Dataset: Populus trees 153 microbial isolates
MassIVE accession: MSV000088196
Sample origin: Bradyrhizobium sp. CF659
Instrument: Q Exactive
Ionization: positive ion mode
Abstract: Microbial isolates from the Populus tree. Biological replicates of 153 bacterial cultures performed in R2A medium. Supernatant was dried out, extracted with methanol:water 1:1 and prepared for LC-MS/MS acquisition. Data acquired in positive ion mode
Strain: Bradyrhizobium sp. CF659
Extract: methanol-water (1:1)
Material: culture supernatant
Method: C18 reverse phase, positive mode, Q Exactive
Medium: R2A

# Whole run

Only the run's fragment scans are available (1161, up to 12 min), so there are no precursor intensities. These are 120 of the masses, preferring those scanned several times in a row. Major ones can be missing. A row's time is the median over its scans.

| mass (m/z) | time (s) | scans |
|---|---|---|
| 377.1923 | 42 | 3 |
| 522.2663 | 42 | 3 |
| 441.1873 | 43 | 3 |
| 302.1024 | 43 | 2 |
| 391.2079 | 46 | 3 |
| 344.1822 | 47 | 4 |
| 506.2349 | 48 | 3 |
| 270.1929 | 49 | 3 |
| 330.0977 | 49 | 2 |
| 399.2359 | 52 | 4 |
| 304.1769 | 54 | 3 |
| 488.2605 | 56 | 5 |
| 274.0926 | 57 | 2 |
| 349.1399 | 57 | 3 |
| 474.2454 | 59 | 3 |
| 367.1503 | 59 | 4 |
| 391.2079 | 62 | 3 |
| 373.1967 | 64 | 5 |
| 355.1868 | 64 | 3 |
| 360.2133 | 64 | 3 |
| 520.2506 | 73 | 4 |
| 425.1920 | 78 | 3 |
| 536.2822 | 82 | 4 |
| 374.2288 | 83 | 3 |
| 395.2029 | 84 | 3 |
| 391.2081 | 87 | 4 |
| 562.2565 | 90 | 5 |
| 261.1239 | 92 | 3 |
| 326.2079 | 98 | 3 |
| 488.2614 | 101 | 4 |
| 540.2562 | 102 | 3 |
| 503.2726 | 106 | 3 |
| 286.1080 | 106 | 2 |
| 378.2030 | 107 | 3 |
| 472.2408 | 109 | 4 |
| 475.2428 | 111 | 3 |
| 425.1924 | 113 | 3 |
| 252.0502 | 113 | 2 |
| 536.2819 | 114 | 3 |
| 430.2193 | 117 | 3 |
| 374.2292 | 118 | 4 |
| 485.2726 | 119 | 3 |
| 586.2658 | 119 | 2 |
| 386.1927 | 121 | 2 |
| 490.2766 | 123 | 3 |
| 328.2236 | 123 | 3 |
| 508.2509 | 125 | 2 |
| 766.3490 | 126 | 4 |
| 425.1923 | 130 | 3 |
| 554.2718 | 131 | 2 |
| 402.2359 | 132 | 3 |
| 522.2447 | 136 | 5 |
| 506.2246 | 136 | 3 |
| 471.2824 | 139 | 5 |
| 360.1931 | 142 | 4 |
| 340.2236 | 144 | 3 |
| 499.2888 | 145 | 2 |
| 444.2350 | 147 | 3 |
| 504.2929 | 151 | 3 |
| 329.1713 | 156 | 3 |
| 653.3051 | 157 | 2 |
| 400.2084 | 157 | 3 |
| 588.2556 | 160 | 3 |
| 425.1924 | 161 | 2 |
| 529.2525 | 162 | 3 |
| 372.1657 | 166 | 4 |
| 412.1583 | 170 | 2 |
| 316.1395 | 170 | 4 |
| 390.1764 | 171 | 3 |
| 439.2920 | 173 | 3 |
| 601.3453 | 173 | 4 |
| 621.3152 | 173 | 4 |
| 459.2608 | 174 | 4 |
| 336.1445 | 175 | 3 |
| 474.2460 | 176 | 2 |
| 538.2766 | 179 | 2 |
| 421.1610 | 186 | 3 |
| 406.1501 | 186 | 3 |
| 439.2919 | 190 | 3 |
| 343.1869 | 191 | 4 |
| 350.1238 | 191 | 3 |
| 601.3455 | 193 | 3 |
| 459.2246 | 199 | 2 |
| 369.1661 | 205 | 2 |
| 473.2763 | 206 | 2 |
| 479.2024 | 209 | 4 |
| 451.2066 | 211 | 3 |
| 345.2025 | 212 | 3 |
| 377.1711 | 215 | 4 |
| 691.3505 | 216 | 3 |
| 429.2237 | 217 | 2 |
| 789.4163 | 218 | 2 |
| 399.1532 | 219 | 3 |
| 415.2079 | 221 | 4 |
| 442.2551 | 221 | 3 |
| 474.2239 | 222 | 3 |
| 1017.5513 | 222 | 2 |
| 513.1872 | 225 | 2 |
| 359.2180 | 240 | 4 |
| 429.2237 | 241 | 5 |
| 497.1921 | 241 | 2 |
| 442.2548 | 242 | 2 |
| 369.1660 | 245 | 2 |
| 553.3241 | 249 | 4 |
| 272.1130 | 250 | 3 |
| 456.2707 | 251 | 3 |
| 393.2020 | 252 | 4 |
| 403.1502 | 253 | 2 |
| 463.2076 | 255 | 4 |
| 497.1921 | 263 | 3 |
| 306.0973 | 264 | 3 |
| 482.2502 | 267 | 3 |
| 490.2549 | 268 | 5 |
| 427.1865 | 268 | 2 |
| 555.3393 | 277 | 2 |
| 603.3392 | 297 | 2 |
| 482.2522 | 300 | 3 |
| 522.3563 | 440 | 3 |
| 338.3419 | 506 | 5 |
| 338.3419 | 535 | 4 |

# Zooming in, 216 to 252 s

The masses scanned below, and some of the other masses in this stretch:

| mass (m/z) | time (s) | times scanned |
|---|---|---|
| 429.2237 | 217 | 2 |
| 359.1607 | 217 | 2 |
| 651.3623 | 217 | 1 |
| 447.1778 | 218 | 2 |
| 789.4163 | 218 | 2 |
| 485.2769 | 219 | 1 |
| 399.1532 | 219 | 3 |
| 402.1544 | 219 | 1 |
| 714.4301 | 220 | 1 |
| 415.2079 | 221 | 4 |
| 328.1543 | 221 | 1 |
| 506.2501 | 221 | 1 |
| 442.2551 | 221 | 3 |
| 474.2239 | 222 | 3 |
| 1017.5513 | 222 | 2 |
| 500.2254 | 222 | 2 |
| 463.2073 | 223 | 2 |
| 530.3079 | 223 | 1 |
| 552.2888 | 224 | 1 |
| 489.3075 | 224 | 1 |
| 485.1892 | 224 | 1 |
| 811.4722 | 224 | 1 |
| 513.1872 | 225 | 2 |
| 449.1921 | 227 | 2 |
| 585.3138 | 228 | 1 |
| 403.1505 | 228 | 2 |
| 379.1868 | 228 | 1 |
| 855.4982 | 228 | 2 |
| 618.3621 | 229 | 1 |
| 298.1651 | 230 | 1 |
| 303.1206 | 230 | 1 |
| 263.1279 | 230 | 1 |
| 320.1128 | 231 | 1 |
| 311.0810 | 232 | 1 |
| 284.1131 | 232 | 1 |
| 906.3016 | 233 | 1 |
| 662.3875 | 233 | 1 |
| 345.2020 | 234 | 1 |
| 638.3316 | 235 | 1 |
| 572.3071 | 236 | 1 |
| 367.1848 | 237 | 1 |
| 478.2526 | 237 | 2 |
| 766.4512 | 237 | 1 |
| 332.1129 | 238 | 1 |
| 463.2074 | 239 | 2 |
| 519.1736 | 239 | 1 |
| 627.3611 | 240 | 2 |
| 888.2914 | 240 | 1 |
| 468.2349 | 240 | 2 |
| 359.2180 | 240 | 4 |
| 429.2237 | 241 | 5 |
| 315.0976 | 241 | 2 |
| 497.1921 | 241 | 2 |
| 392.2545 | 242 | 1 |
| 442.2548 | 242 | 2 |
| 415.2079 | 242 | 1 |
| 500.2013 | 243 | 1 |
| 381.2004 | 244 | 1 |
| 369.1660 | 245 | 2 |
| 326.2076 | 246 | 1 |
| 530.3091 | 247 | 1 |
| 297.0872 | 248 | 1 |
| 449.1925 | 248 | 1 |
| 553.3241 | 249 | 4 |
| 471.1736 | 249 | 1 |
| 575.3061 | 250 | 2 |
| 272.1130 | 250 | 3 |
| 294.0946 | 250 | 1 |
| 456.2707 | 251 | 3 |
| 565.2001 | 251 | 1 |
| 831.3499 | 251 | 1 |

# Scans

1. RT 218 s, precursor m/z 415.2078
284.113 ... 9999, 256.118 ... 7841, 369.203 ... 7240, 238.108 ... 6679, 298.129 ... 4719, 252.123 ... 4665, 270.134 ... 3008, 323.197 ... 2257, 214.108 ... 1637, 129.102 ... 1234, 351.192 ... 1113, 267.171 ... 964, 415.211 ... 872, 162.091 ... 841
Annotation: Ion C19H31N2O8+, likely [M+H]+ of C19H30N2O8; structure open. (p = 0.86).
Peak formulas, by exact mass: 415.211 = precursor; 369.203 = C18H29N2O6+ (loss of CH2O2); 351.192 = C18H27N2O5+ (loss of CH2O2 + H2O); 323.197 = C17H27N2O4+ (loss of C2H4O4); 298.129 = C14H20NO6+; 284.113 = C13H18NO6+; 270.134 = C13H20NO5+; 267.171 = C14H23N2O3+; 256.118 = C12H18NO5+; 252.123 = C13H18NO4+; 238.108 = C12H16NO4+; 214.108 = C10H16NO4+; 162.091 = C10H12NO+

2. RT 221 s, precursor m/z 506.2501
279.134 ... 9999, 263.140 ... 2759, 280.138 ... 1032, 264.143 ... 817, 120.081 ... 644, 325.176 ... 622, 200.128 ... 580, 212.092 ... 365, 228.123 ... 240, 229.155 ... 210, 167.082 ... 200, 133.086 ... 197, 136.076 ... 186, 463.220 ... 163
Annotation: Ion C25H36N3O8+, likely [M+H]+ of C25H35N3O8; structure open. (p = 0.98).
Peak formulas, by exact mass: 325.176 = C16H25N2O5+; 279.134 = C14H19N2O4+; 263.140 = C14H19N2O3+; 200.128 = C10H18NO3+

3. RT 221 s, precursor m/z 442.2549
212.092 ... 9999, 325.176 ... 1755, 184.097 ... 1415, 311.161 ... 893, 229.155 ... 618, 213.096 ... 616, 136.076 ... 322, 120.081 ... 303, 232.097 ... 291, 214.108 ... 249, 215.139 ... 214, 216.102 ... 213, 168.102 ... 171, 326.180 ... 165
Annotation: Ion C21H36N3O7+, likely [M+H]+ of C21H35N3O7; structure open. (p = 0.94).
Peak formulas, by exact mass: 325.176 = C16H25N2O5+; 311.161 = C15H23N2O5+; 229.155 = C11H21N2O3+; 212.092 = C10H14NO4+; 184.097 = C9H14NO3+

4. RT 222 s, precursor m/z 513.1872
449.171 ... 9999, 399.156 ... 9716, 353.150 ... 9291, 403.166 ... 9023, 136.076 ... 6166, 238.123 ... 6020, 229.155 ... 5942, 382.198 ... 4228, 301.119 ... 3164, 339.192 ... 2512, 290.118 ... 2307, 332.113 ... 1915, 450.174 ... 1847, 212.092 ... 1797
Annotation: Ion C26H29N2O9+, likely [M+H]+ of C26H28N2O9; structure open. (p = 0.91). Class: Carboxylic acids and derivatives.
Peak formulas, by exact mass: 449.171 = C25H25N2O6+ (loss of CH2O2 + H2O); 403.166 = C24H23N2O4+; 399.156 = C21H23N2O6+; 353.150 = C20H21N2O4+; 332.113 = C17H18NO6+; 301.119 = C16H17N2O4+; 290.118 = C19H16NO2+; 238.123 = C16H16NO+; 229.155 = C11H21N2O3+; 212.092 = C10H14NO4+; 136.076 = C8H10NO+

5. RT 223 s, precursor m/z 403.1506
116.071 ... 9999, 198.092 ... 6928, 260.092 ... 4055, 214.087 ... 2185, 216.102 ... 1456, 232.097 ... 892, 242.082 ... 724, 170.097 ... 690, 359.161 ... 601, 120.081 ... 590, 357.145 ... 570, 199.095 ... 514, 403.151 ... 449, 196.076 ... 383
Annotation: Ion C20H23N2O7+, likely [M+H]+ of C20H22N2O7; structure open. (p = 0.80).
Peak formulas, by exact mass: 403.151 = precursor; 359.161 = C19H23N2O5+ (loss of CO2); 357.145 = C19H21N2O5+ (loss of CH2O2); 260.092 = C14H14NO4+; 242.082 = C14H12NO3+; 232.097 = C13H14NO3+; 216.102 = C13H14NO2+; 214.087 = C13H12NO2+; 198.092 = C13H12NO+; 170.097 = C12H12N+; 116.071 = C5H10NO2+

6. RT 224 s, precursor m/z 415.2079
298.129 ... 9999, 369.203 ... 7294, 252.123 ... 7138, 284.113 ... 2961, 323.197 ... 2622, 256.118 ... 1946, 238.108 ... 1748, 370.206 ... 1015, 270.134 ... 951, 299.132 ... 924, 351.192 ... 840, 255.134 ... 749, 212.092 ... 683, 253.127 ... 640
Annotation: Ion C19H31N2O8+, likely [M+H]+ of C19H30N2O8; structure open. (p = 0.86).
Peak formulas, by exact mass: 369.203 = C18H29N2O6+ (loss of CH2O2); 351.192 = C18H27N2O5+ (loss of CH2O2 + H2O); 323.197 = C17H27N2O4+ (loss of C2H4O4); 298.129 = C14H20NO6+; 284.113 = C13H18NO6+; 270.134 = C13H20NO5+; 256.118 = C12H18NO5+; 255.134 = C12H19N2O4+; 252.123 = C13H18NO4+; 238.108 = C12H16NO4+; 212.092 = C10H14NO4+

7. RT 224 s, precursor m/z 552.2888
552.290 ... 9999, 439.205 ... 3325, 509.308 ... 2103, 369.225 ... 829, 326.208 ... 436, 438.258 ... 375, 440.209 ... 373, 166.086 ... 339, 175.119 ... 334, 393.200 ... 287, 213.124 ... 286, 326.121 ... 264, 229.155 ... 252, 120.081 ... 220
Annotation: Ion C25H43N3NaO9+, likely [M+Na]+ of C25H43N3O9; structure open. This ion alone may not settle the call. (p = 0.91).
Peak formulas, by exact mass: 552.290 = precursor; 439.205 = C19H32N2NaO8+; 438.258 = C20H37N3NaO6+; 393.200 = C18H30N2NaO6+; 326.208 = C16H28N3O4+; 229.155 = C11H21N2O3+; 213.124 = C10H17N2O3+; 166.086 = C9H12NO2+

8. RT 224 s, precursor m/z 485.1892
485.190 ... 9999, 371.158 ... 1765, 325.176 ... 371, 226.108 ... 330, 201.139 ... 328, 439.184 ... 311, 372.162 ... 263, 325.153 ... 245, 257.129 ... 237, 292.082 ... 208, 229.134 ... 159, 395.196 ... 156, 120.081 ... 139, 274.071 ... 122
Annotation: Ion C23H30N2NaO8+, likely [M+Na]+ of C23H30N2O8; structure open. This ion alone may not settle the call. (p = 0.86).
Peak formulas, by exact mass: 485.190 = precursor; 439.184 = C22H28N2NaO6+ (loss of CH2O2); 371.158 = C18H24N2NaO5+; 325.153 = C17H22N2NaO3+; 292.082 = C14H14NO6+; 274.071 = C14H12NO5+; 257.129 = C15H17N2O2+; 229.134 = C14H17N2O+; 226.108 = C11H16NO4+; 201.139 = C13H17N2+

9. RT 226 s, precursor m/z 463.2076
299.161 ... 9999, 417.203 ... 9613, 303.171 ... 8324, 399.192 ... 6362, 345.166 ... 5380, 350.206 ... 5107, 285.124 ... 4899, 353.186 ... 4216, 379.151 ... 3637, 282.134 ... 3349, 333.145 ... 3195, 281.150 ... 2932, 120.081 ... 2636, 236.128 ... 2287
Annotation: Elutes with scan 8, and together they fit one molecule, C23H30N2O8, as [M+Na]+ there and [M+H]+ here. That would make the ion C23H31N2O8+.
Peak formulas, by exact mass: 417.203 = C22H29N2O6+ (loss of CH2O2); 399.192 = C22H27N2O5+ (loss of CH2O2 + H2O); 379.151 = C18H23N2O7+ (loss of C5H8O); 353.186 = C21H25N2O3+; 345.166 = C15H25N2O7+; 333.145 = C17H21N2O5+; 303.171 = C17H23N2O3+; 299.161 = C14H23N2O5+; 285.124 = C16H17N2O3+; 282.134 = C14H20NO5+; 281.150 = C14H21N2O4+; 236.128 = C13H18NO3+

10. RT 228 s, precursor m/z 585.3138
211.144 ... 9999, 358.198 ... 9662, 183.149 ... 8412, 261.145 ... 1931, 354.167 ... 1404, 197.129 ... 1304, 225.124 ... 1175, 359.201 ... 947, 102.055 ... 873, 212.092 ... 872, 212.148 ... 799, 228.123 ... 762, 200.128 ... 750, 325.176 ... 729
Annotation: By mass alone: 102.055 C4H8NO2+. Tentative formulas, best first: C27H45N4O10+ 0.12. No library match.

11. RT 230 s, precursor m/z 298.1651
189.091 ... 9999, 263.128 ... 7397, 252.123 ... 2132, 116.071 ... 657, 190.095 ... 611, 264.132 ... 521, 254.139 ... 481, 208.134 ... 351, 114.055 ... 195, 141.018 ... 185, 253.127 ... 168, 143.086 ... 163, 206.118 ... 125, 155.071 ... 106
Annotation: Ion formula C15H24NO5+; adduct and structure open. (p = 0.98).
Peak formulas, by exact mass: 263.128 = C15H19O4+ (loss of H2O + NH3); 254.139 = C13H20NO4+ (loss of C2H4O); 252.123 = C13H18NO4+ (loss of C2H6O); 189.091 = C12H13O2+

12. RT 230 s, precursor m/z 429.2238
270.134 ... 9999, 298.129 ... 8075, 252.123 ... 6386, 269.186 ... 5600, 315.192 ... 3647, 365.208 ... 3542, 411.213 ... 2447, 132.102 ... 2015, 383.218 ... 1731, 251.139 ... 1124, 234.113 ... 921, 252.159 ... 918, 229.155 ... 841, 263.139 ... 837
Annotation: Ion C20H33N2O8+, likely [M+H]+ of C20H32N2O8; structure open. (p = 0.96).
Peak formulas, by exact mass: 411.213 = C20H31N2O7+ (loss of H2O); 383.218 = C19H31N2O6+ (loss of CH2O2); 365.208 = C19H29N2O5+ (loss of CH2O2 + H2O); 315.192 = C15H27N2O5+; 298.129 = C14H20NO6+; 270.134 = C13H20NO5+; 269.186 = C14H25N2O3+; 263.139 = C14H19N2O3+; 252.159 = C14H22NO3+; 252.123 = C13H18NO4+; 251.139 = C13H19N2O3+; 234.113 = C13H16NO3+; 229.155 = C11H21N2O3+; 132.102 = C6H14NO2+

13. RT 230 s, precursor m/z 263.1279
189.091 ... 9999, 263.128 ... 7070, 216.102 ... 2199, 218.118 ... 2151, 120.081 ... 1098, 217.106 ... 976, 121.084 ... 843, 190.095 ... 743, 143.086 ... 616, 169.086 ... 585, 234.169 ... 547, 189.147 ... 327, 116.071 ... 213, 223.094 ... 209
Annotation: By mass alone: 143.086 C11H11+. Tentative formulas, best first: C15H19O4+ 0.11. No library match.

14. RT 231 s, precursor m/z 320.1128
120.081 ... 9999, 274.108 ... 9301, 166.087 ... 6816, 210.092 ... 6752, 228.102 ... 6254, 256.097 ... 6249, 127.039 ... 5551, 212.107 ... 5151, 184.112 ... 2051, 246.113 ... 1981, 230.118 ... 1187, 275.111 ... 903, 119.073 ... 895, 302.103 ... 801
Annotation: Ion C16H18NO6+, likely [M+H]+ of C16H17NO6; structure open. (p = 0.97). Class: Carboxylic acids and derivatives.
Peak formulas, by exact mass: 302.103 = C16H16NO5+ (loss of H2O); 274.108 = C15H16NO4+ (loss of CH2O2); 256.097 = C15H14NO3+ (loss of CH2O2 + H2O); 246.113 = C14H16NO3+ (loss of C2H2O3); 230.118 = C14H16NO2+ (loss of C2H2O4); 228.102 = C14H14NO2+ (loss of C2H4O4); 212.107 = C14H14NO+; 210.092 = C14H12NO+; 184.112 = C13H14N+; 166.087 = C9H12NO2+; 127.039 = C6H7O3+

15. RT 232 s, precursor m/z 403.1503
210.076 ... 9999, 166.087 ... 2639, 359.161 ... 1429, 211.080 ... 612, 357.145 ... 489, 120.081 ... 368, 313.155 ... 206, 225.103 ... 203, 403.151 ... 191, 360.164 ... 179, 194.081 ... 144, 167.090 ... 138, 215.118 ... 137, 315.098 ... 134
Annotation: Ion C20H23N2O7+, likely [M+H]+ of C20H22N2O7; structure open. (p = 0.89).
Peak formulas, by exact mass: 403.151 = precursor; 359.161 = C19H23N2O5+ (loss of CO2); 357.145 = C19H21N2O5+ (loss of CH2O2); 210.076 = C10H12NO4+; 166.087 = C9H12NO2+

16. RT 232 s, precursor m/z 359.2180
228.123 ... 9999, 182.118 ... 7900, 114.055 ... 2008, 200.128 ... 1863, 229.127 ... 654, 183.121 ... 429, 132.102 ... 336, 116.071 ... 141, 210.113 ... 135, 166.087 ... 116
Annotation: Ion C17H31N2O6+, likely [M+H]+ of C17H30N2O6; structure open. (p = 0.98).
Peak formulas, by exact mass: 228.123 = C11H18NO4+; 200.128 = C10H18NO3+; 182.118 = C10H16NO2+; 114.055 = C5H8NO2+

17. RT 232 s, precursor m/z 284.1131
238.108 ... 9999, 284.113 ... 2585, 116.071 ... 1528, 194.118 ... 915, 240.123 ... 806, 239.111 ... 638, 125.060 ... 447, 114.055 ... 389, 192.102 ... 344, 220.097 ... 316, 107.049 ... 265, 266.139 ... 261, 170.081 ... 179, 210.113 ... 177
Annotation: Ion formula C13H18NO6+; adduct and structure open. (p = 0.99).
Peak formulas, by exact mass: 284.113 = precursor; 240.123 = C12H18NO4+ (loss of CO2); 238.108 = C12H16NO4+ (loss of CH2O2); 194.118 = C11H16NO2+ (loss of C2H2O4); 125.060 = C7H9O2+; 116.071 = C5H10NO2+

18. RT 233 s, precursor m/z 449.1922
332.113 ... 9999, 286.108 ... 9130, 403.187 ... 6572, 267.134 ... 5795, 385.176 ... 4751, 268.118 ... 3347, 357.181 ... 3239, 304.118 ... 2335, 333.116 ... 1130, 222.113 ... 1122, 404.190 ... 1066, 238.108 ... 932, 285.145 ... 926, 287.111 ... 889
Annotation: Ion C22H29N2O8+, likely [M+H]+ of C22H28N2O8; structure open. (p = 0.87).
Peak formulas, by exact mass: 403.187 = C21H27N2O6+ (loss of CH2O2); 385.176 = C21H25N2O5+ (loss of CH2O2 + H2O); 357.181 = C20H25N2O4+ (loss of C2H4O4); 332.113 = C17H18NO6+; 304.118 = C16H18NO5+; 286.108 = C16H16NO4+; 285.145 = C13H21N2O5+; 268.118 = C13H18NO5+; 267.134 = C13H19N2O4+; 238.108 = C12H16NO4+; 222.113 = C12H16NO3+

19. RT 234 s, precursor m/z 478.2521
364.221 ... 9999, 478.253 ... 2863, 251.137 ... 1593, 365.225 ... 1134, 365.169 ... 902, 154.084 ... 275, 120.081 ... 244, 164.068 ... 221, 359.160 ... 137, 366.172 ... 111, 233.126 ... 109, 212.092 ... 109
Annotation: Ion C22H37N3NaO7+, likely [M+Na]+ of C22H37N3O7; structure open. (p = 0.98).
Peak formulas, by exact mass: 478.253 = precursor; 365.169 = C16H26N2NaO6+; 364.221 = C17H31N3NaO4+; 251.137 = C11H20N2NaO3+

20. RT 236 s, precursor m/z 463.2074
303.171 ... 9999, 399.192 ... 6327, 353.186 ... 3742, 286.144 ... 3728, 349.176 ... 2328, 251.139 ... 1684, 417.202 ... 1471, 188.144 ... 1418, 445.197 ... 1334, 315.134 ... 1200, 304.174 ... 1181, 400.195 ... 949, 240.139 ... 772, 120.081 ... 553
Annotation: Ion C23H31N2O8+, likely [M+H]+ of C23H30N2O8; structure open. (p = 0.94).
Peak formulas, by exact mass: 445.197 = C23H29N2O7+ (loss of H2O); 417.202 = C22H29N2O6+ (loss of CH2O2); 399.192 = C22H27N2O5+ (loss of CH2O2 + H2O); 353.186 = C21H25N2O3+; 349.176 = C18H25N2O5+; 315.134 = C17H19N2O4+; 303.171 = C17H23N2O3+; 286.144 = C17H20NO3+; 251.139 = C13H19N2O3+; 240.139 = C16H18NO+; 188.144 = C13H18N+

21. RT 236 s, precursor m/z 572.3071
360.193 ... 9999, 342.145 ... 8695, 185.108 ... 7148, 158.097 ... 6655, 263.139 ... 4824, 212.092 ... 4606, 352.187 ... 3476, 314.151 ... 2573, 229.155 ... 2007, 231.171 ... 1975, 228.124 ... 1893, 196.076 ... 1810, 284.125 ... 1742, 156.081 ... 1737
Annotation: Ion C29H42N5O7+, likely [M+H]+ of C29H41N5O7; structure open. A better scan would help confirm this. (p = 0.88).
Peak formulas, by exact mass: 360.193 = C19H26N3O4+; 352.187 = C17H26N3O5+; 342.145 = C18H20N3O4+; 314.151 = C17H20N3O3+; 284.125 = C12H18N3O5+; 263.139 = C14H19N2O3+; 231.171 = C11H23N2O3+; 229.155 = C11H21N2O3+; 212.092 = C10H14NO4+; 196.076 = C13H10NO+; 185.108 = C12H13N2+; 158.097 = C11H12N+; 156.081 = C11H10N+

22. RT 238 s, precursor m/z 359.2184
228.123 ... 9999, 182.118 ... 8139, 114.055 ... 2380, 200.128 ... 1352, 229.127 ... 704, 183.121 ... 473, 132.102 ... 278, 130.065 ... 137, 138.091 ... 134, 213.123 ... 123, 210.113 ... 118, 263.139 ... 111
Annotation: Ion C17H31N2O6+, likely [M+H]+ of C17H30N2O6; structure open. (p = 0.98).
Peak formulas, by exact mass: 228.123 = C11H18NO4+; 200.128 = C10H18NO3+; 182.118 = C10H16NO2+; 114.055 = C5H8NO2+

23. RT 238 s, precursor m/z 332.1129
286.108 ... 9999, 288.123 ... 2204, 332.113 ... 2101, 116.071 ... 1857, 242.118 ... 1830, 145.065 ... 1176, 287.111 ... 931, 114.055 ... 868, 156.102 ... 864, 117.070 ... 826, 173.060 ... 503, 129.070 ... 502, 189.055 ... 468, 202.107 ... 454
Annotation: Ion C17H18NO6+, likely [M+H]+ of C17H17NO6; structure open. (p = 0.87).
Peak formulas, by exact mass: 332.113 = precursor; 288.123 = C16H18NO4+ (loss of CO2); 286.108 = C16H16NO4+ (loss of CH2O2); 242.118 = C15H16NO2+ (loss of C2H2O4); 189.055 = C11H9O3+; 173.060 = C11H9O2+; 145.065 = C10H9O+; 129.070 = C10H9+; 117.070 = C9H9+; 116.071 = C5H10NO2+; 114.055 = C5H8NO2+

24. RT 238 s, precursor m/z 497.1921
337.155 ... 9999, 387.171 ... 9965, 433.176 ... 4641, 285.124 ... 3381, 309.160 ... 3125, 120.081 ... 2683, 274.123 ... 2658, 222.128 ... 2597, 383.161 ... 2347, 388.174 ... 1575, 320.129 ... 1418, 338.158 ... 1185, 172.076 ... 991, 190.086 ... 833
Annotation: Ion formula C26H29N2O8+; adduct and structure open. (p = 0.97).
Peak formulas, by exact mass: 433.176 = C25H25N2O5+ (loss of CH2O2 + H2O); 387.171 = C24H23N2O3+; 383.161 = C21H23N2O5+; 337.155 = C20H21N2O3+; 320.129 = C20H18NO3+; 309.160 = C19H21N2O2+; 285.124 = C16H17N2O3+; 274.123 = C19H16NO+; 222.128 = C16H16N+; 190.086 = C11H12NO2+; 172.076 = C11H10NO+

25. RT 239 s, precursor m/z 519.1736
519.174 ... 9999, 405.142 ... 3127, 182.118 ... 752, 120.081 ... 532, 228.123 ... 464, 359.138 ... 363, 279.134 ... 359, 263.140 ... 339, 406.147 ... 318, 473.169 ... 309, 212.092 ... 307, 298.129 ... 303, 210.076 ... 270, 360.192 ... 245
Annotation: Ion C26H28N2NaO8+, likely [M+Na]+ of C26H28N2O8; structure open. This ion alone may not settle the call. (p = 0.77).
Peak formulas, by exact mass: 519.174 = precursor; 473.169 = C25H26N2NaO6+ (loss of CH2O2); 405.142 = C21H22N2NaO5+; 359.138 = C20H20N2NaO3+; 298.129 = C14H20NO6+; 279.134 = C14H19N2O4+; 263.140 = C14H19N2O3+; 228.123 = C11H18NO4+; 212.092 = C10H14NO4+; 210.076 = C10H12NO4+; 182.118 = C10H16NO2+

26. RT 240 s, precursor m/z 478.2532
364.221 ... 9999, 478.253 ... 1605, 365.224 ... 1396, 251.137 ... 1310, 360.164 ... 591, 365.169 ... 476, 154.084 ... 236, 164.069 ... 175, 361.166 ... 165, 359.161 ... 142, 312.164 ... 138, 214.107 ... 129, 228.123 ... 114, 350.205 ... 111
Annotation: Ion C22H37N3NaO7+, likely [M+Na]+ of C22H37N3O7; structure open. (p = 0.98).
Peak formulas, by exact mass: 478.253 = precursor; 365.169 = C16H26N2NaO6+; 364.221 = C17H31N3NaO4+; 251.137 = C11H20N2NaO3+

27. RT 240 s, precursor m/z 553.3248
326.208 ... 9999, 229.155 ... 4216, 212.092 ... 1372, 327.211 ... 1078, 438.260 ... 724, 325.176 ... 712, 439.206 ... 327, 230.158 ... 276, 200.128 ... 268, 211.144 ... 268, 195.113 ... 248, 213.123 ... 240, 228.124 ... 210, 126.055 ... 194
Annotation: Ion C27H45N4O8+, likely [M+H]+ of C27H44N4O8; structure open. (p = 0.97). Class: Polypeptides.
Peak formulas, by exact mass: 438.260 = C22H36N3O6+; 326.208 = C16H28N3O4+; 325.176 = C16H25N2O5+; 229.155 = C11H21N2O3+; 212.092 = C10H14NO4+

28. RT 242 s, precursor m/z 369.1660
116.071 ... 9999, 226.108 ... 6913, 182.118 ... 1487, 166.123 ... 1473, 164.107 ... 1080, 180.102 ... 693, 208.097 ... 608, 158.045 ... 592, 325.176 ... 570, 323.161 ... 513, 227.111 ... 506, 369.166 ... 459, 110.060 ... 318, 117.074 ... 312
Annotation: Ion C17H25N2O7+, likely [M+H]+ of C17H24N2O7; structure open. (p = 0.98). Class: Carboxylic acids and derivatives.
Peak formulas, by exact mass: 369.166 = precursor; 325.176 = C16H25N2O5+ (loss of CO2); 323.161 = C16H23N2O5+ (loss of CH2O2); 226.108 = C11H16NO4+; 208.097 = C11H14NO3+; 182.118 = C10H16NO2+; 180.102 = C10H14NO2+; 166.123 = C10H16NO+; 164.107 = C10H14NO+; 158.045 = C6H8NO4+; 116.071 = C5H10NO2+

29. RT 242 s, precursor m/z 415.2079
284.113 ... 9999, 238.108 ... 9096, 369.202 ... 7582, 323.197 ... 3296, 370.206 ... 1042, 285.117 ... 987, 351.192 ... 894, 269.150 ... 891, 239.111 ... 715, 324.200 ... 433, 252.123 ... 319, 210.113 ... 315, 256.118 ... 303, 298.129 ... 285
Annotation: Ion C19H31N2O8+, likely [M+H]+ of C19H30N2O8; structure open. (p = 0.86).
Peak formulas, by exact mass: 369.202 = C18H29N2O6+ (loss of CH2O2); 351.192 = C18H27N2O5+ (loss of CH2O2 + H2O); 323.197 = C17H27N2O4+ (loss of C2H4O4); 284.113 = C13H18NO6+; 269.150 = C13H21N2O4+; 238.108 = C12H16NO4+

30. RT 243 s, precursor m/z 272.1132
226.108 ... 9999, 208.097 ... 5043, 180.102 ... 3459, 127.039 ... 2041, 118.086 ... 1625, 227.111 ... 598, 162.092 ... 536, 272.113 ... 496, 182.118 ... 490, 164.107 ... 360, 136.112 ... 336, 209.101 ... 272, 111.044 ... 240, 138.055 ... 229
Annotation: Ion C12H18NO6+, likely [M+H]+ of C12H17NO6; structure open. (p = 0.97).
Peak formulas, by exact mass: 272.113 = precursor; 226.108 = C11H16NO4+ (loss of CH2O2); 208.097 = C11H14NO3+ (loss of CH2O2 + H2O); 182.118 = C10H16NO2+ (loss of C2H2O4); 180.102 = C10H14NO2+ (loss of C2H4O4); 162.092 = C10H12NO+; 127.039 = C6H7O3+; 118.086 = C5H12NO2+

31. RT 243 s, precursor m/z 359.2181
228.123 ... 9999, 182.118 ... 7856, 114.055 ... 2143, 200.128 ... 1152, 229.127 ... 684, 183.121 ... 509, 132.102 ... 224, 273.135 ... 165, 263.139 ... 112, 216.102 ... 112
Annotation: Ion C17H31N2O6+, likely [M+H]+ of C17H30N2O6; structure open. (p = 0.98).
Peak formulas, by exact mass: 228.123 = C11H18NO4+; 200.128 = C10H18NO3+; 182.118 = C10H16NO2+; 114.055 = C5H8NO2+

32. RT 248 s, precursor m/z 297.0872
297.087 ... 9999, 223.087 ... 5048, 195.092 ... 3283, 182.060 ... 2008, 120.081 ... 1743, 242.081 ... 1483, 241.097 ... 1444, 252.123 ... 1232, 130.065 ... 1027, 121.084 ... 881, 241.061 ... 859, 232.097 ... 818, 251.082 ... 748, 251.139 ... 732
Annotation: Best ion formula, uncertain: C16H13N2O4+. (p = 0.88).
Peak formulas, by exact mass: 297.087 = precursor; 251.082 = C15H11N2O2+ (loss of CH2O2); 242.081 = C14H12NO3+ (loss of C2HNO); 241.097 = C14H13N2O2+ (loss of C2O2); 241.061 = C13H9N2O3+ (loss of C3H4O); 223.087 = C14H11N2O+ (loss of C2H2O3); 195.092 = C13H11N2+; 182.060 = C12H8NO+; 130.065 = C9H8N+

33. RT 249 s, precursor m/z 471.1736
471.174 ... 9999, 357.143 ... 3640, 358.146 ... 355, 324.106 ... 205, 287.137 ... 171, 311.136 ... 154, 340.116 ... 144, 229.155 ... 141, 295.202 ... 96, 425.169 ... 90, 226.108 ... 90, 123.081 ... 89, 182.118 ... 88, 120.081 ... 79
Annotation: Ion C22H28N2NaO8+, likely [M+Na]+ of C22H28N2O8; structure open. A better scan would help confirm this. (p = 0.90).
Peak formulas, by exact mass: 471.174 = precursor; 357.143 = C17H22N2NaO5+; 324.106 = C13H19NNaO7+; 311.136 = C16H20N2NaO3+; 287.137 = C14H20N2NaO3+

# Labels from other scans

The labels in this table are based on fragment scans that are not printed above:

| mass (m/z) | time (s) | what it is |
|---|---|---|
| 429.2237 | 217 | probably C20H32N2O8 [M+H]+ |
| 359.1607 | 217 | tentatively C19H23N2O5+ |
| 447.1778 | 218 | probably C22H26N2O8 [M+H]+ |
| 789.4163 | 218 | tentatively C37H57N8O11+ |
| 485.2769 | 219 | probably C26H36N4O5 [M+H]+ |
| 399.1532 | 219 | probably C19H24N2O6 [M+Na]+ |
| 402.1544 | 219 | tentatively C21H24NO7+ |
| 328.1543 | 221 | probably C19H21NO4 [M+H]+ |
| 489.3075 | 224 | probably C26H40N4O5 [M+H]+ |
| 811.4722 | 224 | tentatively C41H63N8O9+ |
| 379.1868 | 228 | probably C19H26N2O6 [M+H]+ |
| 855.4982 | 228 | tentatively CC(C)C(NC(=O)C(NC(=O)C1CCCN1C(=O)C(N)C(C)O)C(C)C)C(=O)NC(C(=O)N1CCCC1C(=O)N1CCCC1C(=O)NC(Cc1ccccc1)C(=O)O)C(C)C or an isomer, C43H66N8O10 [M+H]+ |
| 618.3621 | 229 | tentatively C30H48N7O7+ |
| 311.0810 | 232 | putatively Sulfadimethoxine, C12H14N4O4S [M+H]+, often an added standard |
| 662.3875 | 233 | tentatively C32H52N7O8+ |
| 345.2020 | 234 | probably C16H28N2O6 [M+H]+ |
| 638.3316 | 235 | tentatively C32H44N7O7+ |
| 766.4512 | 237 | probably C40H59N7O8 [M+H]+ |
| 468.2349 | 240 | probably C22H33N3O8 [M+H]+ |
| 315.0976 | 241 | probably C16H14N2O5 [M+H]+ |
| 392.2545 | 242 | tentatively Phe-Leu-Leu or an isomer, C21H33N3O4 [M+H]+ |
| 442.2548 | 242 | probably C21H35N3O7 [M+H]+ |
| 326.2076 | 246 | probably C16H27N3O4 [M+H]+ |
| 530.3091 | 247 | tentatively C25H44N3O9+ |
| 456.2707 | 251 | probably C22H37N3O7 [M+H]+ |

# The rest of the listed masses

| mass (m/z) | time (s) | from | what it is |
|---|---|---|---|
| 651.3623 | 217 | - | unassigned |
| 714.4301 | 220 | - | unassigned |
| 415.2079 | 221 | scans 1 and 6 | probably C19H30N2O8 [M+H]+ |
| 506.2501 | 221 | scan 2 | probably C25H35N3O8 [M+H]+ |
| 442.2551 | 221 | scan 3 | probably C21H35N3O7 [M+H]+ |
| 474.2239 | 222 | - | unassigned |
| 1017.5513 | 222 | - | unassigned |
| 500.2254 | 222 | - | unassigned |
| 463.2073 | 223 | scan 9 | probably C23H30N2O8 [M+H]+ |
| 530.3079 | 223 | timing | probably [M+H]+ of the molecule that gives 552.2888 (C25H43N3O9) |
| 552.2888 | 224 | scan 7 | probably C25H43N3O9 [M+Na]+ |
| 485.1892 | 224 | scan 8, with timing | probably [M+Na]+ of the molecule that gives 463.2073 (C23H30N2O8) |
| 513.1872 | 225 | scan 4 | probably C26H28N2O9 [M+H]+ |
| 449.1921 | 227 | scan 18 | probably C22H28N2O8 [M+H]+ |
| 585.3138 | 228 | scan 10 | unassigned |
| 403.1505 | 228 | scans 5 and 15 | probably C20H22N2O7 [M+H]+ |
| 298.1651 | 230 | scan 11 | C15H24NO5+ |
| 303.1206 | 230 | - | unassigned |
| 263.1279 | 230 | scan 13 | unassigned |
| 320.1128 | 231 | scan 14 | probably C16H17NO6 [M+H]+ |
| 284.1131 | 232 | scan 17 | C13H18NO6+ |
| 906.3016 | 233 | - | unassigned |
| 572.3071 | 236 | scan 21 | probably C29H41N5O7 [M+H]+ |
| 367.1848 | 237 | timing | probably [M+Na]+ of the molecule that gives 345.2020 (C16H28N2O6) |
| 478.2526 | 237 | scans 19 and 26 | probably C22H37N3O7 [M+Na]+ |
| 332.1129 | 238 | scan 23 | probably C17H17NO6 [M+H]+ |
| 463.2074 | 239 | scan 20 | probably C23H30N2O8 [M+H]+ |
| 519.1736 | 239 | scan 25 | probably C26H28N2O8 [M+Na]+ |
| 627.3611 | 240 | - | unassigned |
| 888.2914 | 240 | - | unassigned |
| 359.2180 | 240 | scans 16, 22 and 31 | probably C17H30N2O6 [M+H]+ |
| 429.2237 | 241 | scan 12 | probably C20H32N2O8 [M+H]+ |
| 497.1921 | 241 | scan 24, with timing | probably [M+H]+ of the molecule that gives 519.1736 (C26H28N2O8) |
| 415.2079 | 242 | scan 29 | probably C19H30N2O8 [M+H]+ |
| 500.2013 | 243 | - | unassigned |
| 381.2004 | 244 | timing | probably [M+Na]+ of the molecule that gives 359.2180 (C17H30N2O6) |
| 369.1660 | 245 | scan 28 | probably C17H24N2O7 [M+H]+ |
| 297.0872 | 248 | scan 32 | tentatively C16H13N2O4+ |
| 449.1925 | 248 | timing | probably [M+H]+ of the molecule that gives 471.1736 (C22H28N2O8) |
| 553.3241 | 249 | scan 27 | probably C27H44N4O8 [M+H]+ |
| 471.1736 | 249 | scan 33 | probably C22H28N2O8 [M+Na]+ |
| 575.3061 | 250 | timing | probably [M+Na]+ of the molecule that gives 553.3241 (C27H44N4O8) |
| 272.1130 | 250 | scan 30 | probably C12H17NO6 [M+H]+ |
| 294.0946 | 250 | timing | probably [M+Na]+ of the molecule that gives 272.1130 (C12H17NO6) |
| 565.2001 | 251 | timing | probably [2M+Na]+ of the molecule that gives 272.1130 (C12H17NO6) |
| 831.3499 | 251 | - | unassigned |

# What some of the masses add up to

- At 223 s, 2 masses probably come from one molecule, C23H30N2O8: 463.2073 [M+H]+ and 485.1892 [M+Na]+.
- At 224 s, 2 masses probably come from one molecule, C25H43N3O9: 552.2888 [M+Na]+ and 530.3079 [M+H]+.
- At 234 s, 2 masses probably come from one molecule, C16H28N2O6: 345.2020 [M+H]+ and 367.1848 [M+Na]+.
- At 239 s, 2 masses probably come from one molecule, C26H28N2O8: 519.1736 [M+Na]+ and 497.1921 [M+H]+.
- At 240 s, 2 masses probably come from one molecule, C17H30N2O6: 359.2180 [M+H]+ and 381.2004 [M+Na]+.
- At 249 s, 2 masses probably come from one molecule, C27H44N4O8: 553.3241 [M+H]+ and 575.3061 [M+Na]+.
- At 249 s, 2 masses probably come from one molecule, C22H28N2O8: 471.1736 [M+Na]+ and 449.1925 [M+H]+.
- At 250 s, 3 masses probably come from one molecule, C12H17NO6: 272.1130 [M+H]+, 294.0946 [M+Na]+ and 565.2001 [2M+Na]+.